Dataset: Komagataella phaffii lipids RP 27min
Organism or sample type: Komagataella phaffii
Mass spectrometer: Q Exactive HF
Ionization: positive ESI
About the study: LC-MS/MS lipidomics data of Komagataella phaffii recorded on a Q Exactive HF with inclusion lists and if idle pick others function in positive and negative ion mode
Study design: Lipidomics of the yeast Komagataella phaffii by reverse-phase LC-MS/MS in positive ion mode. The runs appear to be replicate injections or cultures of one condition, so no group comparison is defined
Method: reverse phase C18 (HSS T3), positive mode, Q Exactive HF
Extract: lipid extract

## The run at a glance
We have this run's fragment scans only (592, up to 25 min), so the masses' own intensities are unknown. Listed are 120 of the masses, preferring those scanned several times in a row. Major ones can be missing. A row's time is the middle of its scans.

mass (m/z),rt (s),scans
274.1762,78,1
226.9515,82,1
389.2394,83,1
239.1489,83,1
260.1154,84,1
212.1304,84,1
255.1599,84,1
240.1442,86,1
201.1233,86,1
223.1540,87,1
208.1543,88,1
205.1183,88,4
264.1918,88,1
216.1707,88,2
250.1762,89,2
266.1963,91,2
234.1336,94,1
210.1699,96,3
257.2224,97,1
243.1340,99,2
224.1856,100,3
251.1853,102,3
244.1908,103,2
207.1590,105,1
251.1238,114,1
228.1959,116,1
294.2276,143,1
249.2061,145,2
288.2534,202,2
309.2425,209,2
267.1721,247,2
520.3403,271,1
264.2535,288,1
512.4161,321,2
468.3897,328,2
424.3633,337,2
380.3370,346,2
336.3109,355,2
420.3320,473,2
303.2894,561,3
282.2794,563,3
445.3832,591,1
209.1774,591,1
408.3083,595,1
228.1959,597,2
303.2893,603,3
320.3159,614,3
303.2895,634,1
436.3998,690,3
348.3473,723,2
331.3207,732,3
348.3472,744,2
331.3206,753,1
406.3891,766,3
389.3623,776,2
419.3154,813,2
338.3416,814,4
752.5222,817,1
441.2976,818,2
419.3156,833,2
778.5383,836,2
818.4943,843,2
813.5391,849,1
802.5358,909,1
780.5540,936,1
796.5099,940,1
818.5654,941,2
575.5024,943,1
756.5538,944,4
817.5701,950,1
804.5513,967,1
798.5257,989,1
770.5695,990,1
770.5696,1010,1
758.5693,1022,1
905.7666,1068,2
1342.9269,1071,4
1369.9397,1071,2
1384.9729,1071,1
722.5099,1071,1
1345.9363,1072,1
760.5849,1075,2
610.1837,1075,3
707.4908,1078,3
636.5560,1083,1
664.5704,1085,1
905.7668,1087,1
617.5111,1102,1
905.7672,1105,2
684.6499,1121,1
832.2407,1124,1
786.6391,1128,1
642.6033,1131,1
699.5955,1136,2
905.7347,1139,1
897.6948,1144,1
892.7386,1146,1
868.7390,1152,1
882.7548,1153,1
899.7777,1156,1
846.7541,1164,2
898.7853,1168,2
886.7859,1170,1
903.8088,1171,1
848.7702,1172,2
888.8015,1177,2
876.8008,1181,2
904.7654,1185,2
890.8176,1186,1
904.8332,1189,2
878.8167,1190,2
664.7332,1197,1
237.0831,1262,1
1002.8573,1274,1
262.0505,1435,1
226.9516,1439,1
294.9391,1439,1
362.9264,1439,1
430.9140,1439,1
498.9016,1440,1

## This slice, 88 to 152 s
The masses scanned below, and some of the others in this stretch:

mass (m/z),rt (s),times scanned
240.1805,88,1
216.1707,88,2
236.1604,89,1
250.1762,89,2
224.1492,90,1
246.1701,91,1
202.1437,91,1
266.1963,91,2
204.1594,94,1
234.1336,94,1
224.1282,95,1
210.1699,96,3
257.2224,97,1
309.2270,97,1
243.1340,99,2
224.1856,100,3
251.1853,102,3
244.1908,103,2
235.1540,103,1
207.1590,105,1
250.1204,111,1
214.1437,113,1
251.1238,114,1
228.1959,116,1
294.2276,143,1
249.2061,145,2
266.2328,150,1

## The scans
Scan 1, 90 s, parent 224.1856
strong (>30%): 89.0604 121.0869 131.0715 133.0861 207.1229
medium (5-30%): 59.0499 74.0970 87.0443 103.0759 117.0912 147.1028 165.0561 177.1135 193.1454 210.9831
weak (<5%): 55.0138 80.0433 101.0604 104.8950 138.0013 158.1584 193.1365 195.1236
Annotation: Best ion formula, uncertain: C10H26NO4+. This spectrum alone may not be enough to confirm it.

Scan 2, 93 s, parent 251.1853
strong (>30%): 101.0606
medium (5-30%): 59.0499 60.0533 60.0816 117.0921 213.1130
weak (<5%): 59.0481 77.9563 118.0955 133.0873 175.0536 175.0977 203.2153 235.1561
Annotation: Best ion formula, uncertain: C12H27O5+. (p = 0.65).
Assigned peaks:
  m/z 59.0499 C3H7O+
  m/z 101.0606 C5H9O2+
  m/z 117.0921 C6H13O2+
  m/z 235.1561 C11H23O5+ loss of CH4
Possible structures for C12H26O5 [M+H]+ (probability):
  Tetrapropylene glycol, CC(O)COC(C)COC(C)COC(C)CO, p=0.13
  3,6,9,12,15-Pentaoxaheptadecane, CCOCCOCCOCCOCCOCC, p=0.06
  CC(O)COC(C)COCC(C)OCC(C)O, p=0.06
  1-(2,2-diethoxyethoxy)-3-(2-methoxyethoxy)propane, CCOC(COCCCOCCOC)OCC, p=0.04
  other, p=0.71

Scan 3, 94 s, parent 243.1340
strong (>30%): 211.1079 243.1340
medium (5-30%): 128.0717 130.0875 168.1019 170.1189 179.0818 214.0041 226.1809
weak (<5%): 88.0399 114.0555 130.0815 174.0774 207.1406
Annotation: By mass alone: 170.1189 C9H16NO2+, 130.0875 C6H12NO2+, 128.0717 C6H10NO2+, 114.0555 C5H8NO2+, 88.0399 C3H6NO2+.

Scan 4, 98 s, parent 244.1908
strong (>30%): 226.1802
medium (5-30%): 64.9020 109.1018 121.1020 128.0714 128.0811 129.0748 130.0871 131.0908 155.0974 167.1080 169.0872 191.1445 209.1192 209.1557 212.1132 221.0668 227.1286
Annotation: Best ion formula, uncertain: C13H26NO3+.

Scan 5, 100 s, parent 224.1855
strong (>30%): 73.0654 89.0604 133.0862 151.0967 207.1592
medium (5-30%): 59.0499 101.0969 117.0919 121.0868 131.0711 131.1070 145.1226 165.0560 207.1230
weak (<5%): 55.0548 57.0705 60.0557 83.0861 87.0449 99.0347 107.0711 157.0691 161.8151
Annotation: Composition C10H26NO4+; not identified further. Another ion of the same compound would help confirm this.

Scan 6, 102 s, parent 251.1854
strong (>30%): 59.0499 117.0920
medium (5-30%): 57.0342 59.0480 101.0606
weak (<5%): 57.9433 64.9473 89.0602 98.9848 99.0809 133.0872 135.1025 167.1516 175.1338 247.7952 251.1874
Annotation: C12H27O5+; most likely C12H26O5 as [M+H]+. No structure assigned. (p = 0.93). Likely class: Organooxygen compounds.
Assigned peaks:
  m/z 57.0342 C3H5O+
  m/z 59.0499 C3H7O+
  m/z 101.0606 C5H9O2+
  m/z 117.0920 C6H13O2+
  m/z 175.1338 C9H19O3+ loss of C3H8O2
  m/z 251.1874 precursor
Possible structures for C12H26O5 [M+H]+ (probability):
  Tetrapropylene glycol, CC(O)COC(C)COC(C)COC(C)CO, p=0.46
  CC(O)COC(C)COCC(C)OCC(C)O, p=0.09
  CC(O)COCC(C)OC(C)COCC(C)O, p=0.05
  other, p=0.40

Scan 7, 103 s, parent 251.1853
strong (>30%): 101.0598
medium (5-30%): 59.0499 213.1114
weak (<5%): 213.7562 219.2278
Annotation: Best ion formula, uncertain: C12H27O5+. (p = 0.88).
Assigned peaks:
  m/z 59.0499 C3H7O+
  m/z 101.0598 C5H9O2+
Possible structures for C12H26O5 [M+H]+ (probability):
  Tetrapropylene glycol, CC(O)COC(C)COC(C)COC(C)CO, p=0.24
  CC(O)COC(C)COCC(C)OCC(C)O, p=0.04
  other, p=0.72

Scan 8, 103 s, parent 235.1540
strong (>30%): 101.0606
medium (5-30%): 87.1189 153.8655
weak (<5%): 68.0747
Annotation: C11H23O5+; most likely C11H22O5 as [M+H]+. No structure assigned. (p = 0.71).
Assigned peaks:
  m/z 101.0606 C5H9O2+

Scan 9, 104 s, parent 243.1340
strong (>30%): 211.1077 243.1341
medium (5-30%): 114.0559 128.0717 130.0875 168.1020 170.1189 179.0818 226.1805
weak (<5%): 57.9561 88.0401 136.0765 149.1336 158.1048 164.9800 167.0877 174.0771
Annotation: By mass alone: 170.1189 C9H16NO2+, 130.0875 C6H12NO2+, 128.0717 C6H10NO2+, 114.0559 C5H8NO2+, 88.0401 C3H6NO2+.

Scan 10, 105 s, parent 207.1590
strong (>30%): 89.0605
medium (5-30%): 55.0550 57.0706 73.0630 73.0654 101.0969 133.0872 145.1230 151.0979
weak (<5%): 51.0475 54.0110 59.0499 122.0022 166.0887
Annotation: Triethylene glycol monobutyl ether, CCCCOCCOCCOCCO; C10H22O4, [M+H]+. No standard was run. (p = 0.94).
Assigned peaks:
  m/z 55.0550 C4H7+
  m/z 57.0706 C4H9+ (*CCCC)
  m/z 59.0499 C3H7O+
  m/z 73.0654 C4H9O+ (*OCCCC)
  m/z 89.0605 C4H9O2+ (*CCOCCO)
  m/z 101.0969 C6H13O+ (*CCOCCCC)
  m/z 133.0872 C6H13O3+ (*CCOCCOCCO)
  m/z 145.1230 C8H17O2+ (*CCOCCOCCCC)
  m/z 151.0979 C6H15O4+ (*OCCOCCOCCO)
Possible structures for C10H22O4 [M+H]+ (probability):
  Triethylene glycol monobutyl ether, CCCCOCCOCCOCCO, p=0.94
  other, p=0.06

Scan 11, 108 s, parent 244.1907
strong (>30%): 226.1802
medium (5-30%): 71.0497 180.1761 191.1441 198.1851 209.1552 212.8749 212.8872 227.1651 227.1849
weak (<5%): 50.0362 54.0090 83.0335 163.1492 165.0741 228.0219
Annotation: Composition C13H26NO3+; not identified further.

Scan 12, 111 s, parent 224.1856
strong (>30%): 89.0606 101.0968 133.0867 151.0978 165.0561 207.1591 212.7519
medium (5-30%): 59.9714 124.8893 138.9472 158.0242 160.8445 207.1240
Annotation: Best ion formula, uncertain: C10H26NO4+.

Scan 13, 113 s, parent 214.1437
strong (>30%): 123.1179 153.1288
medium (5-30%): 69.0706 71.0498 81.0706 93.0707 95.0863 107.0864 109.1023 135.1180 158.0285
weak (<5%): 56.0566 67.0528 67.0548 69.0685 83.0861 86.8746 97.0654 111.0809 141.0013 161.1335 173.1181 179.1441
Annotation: Composition C11H20NO3+; not identified further. (p = 0.98).
Assigned peaks:
  m/z 69.0706 C5H9+
  m/z 71.0498 C4H7O+
  m/z 81.0706 C6H9+
  m/z 93.0707 C7H9+
  m/z 95.0863 C7H11+
  m/z 107.0864 C8H11+
  m/z 109.1023 C8H13+
  m/z 111.0809 C7H11O+
  m/z 123.1179 C9H15+ loss of C2H5NO3
  m/z 135.1180 C10H15+ loss of CH5NO3
  m/z 153.1288 C10H17O+ loss of CH3NO2

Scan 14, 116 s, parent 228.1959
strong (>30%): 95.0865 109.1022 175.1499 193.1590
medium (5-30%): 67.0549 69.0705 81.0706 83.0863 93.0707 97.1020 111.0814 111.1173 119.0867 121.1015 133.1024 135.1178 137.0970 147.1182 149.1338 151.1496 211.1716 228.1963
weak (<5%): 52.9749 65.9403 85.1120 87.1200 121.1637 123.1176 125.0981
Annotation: Composition C13H26NO2+; not identified further. (p = 1.00).
Assigned peaks:
  m/z 67.0549 C5H7+
  m/z 69.0705 C5H9+
  m/z 81.0706 C6H9+
  m/z 83.0863 C6H11+
  m/z 93.0707 C7H9+
  m/z 95.0865 C7H11+
  m/z 97.1020 C7H13+
  m/z 109.1022 C8H13+
  m/z 111.0814 C7H11O+
  m/z 111.1173 C8H15+
  m/z 119.0867 C9H11+
  m/z 121.1015 C9H13+
  m/z 123.1176 C9H15+
  m/z 125.0981 C8H13O+
  m/z 133.1024 C10H13+
  m/z 135.1178 C10H15+
  m/z 147.1182 C11H15+
  m/z 149.1338 C11H17+
  m/z 151.1496 C11H19+ loss of C2H7NO2
  m/z 175.1499 C13H19+ loss of 2 H2O + NH3
  m/z 211.1716 C13H23O2+ loss of NH3
  m/z 228.1963 precursor

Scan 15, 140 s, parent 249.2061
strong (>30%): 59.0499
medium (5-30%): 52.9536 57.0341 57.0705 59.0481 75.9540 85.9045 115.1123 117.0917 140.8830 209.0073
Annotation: C13H29O4+; most likely C13H28O4 as [M+H]+. No structure assigned. (p = 0.72).
Assigned peaks:
  m/z 57.0341 C3H5O+
  m/z 57.0705 C4H9+
  m/z 59.0499 C3H7O+
  m/z 115.1123 C7H15O+
  m/z 117.0917 C6H13O2+
Possible structures for C13H28O4 [M+H]+ (probability):
  2-[1-(1-butoxypropan-2-yloxy)propan-2-yloxy]propan-1-ol, CCCCOCC(C)OCC(C)OC(C)CO, p=0.10
  Tri(propylene glycol) butyl ether, CCCCOCC(C)OCC(C)OCC(C)O, p=0.05
  1-[1-(2-butoxypropoxy)propan-2-yloxy]propan-2-ol, CCCCOC(C)COCC(C)OCC(C)O, p=0.05
  CC(C)COCC(C)OCC(C)OCC(C)O, p=0.05
  other, p=0.75

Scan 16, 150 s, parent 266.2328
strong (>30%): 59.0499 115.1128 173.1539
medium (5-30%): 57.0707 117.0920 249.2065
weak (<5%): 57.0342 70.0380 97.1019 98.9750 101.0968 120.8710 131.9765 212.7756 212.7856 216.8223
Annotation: [M+NH4]+ of C13H28O4; a weak lead is Tri(propylene glycol) butyl ether, CCCCOCC(C)OCC(C)OCC(C)O or something close to it. (p = 0.56).
Assigned peaks:
  m/z 57.0707 C4H9+
  m/z 59.0499 C3H7O+
  m/z 115.1128 C7H15O+
  m/z 117.0920 C6H13O2+
Possible structures for C13H28O4 [M+NH4]+ (probability):
  Tri(propylene glycol) butyl ether, CCCCOCC(C)OCC(C)OCC(C)O, p=0.37
  3-[3-(3-butoxypropoxy)propoxy]propan-1-ol, CCCCOCCCOCCCOCCCO, p=0.14
  other, p=0.49

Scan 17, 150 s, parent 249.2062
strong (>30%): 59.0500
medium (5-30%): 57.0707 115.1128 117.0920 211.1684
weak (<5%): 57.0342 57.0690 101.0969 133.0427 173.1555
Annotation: Composition C13H29O4+; not identified further. (p = 1.00). Likely class: Organooxygen compounds.
Assigned peaks:
  m/z 57.0707 C4H9+
  m/z 59.0500 C3H7O+
  m/z 115.1128 C7H15O+
  m/z 117.0920 C6H13O2+
  m/z 173.1555 C10H21O2+ loss of C3H8O2

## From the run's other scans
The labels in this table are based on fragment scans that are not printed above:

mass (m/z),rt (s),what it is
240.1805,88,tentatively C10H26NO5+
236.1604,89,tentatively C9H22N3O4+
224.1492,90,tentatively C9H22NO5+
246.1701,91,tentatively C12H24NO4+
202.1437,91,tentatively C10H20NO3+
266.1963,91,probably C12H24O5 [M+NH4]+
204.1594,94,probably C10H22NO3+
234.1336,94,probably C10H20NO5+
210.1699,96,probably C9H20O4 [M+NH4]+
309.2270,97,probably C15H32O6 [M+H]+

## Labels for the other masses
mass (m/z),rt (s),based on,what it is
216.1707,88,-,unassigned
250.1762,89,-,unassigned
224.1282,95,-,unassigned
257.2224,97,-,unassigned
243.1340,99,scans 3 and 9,unassigned
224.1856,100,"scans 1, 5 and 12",tentatively C10H26NO4+
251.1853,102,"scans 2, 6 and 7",probably C12H26O5 [M+H]+
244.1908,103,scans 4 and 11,tentatively C13H26NO3+
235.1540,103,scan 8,probably C11H22O5 [M+H]+
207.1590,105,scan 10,"Triethylene glycol monobutyl ether, C10H22O4 [M+H]+, usually a lab contaminant"
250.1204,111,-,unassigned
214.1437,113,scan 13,C11H20NO3+
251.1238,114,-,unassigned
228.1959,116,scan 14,C13H26NO2+
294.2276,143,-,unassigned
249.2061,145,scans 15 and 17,probably C13H28O4 [M+H]+
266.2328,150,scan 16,"tentatively Tri(propylene glycol) butyl ether or an isomer, C13H28O4 [M+NH4]+, usually a lab contaminant"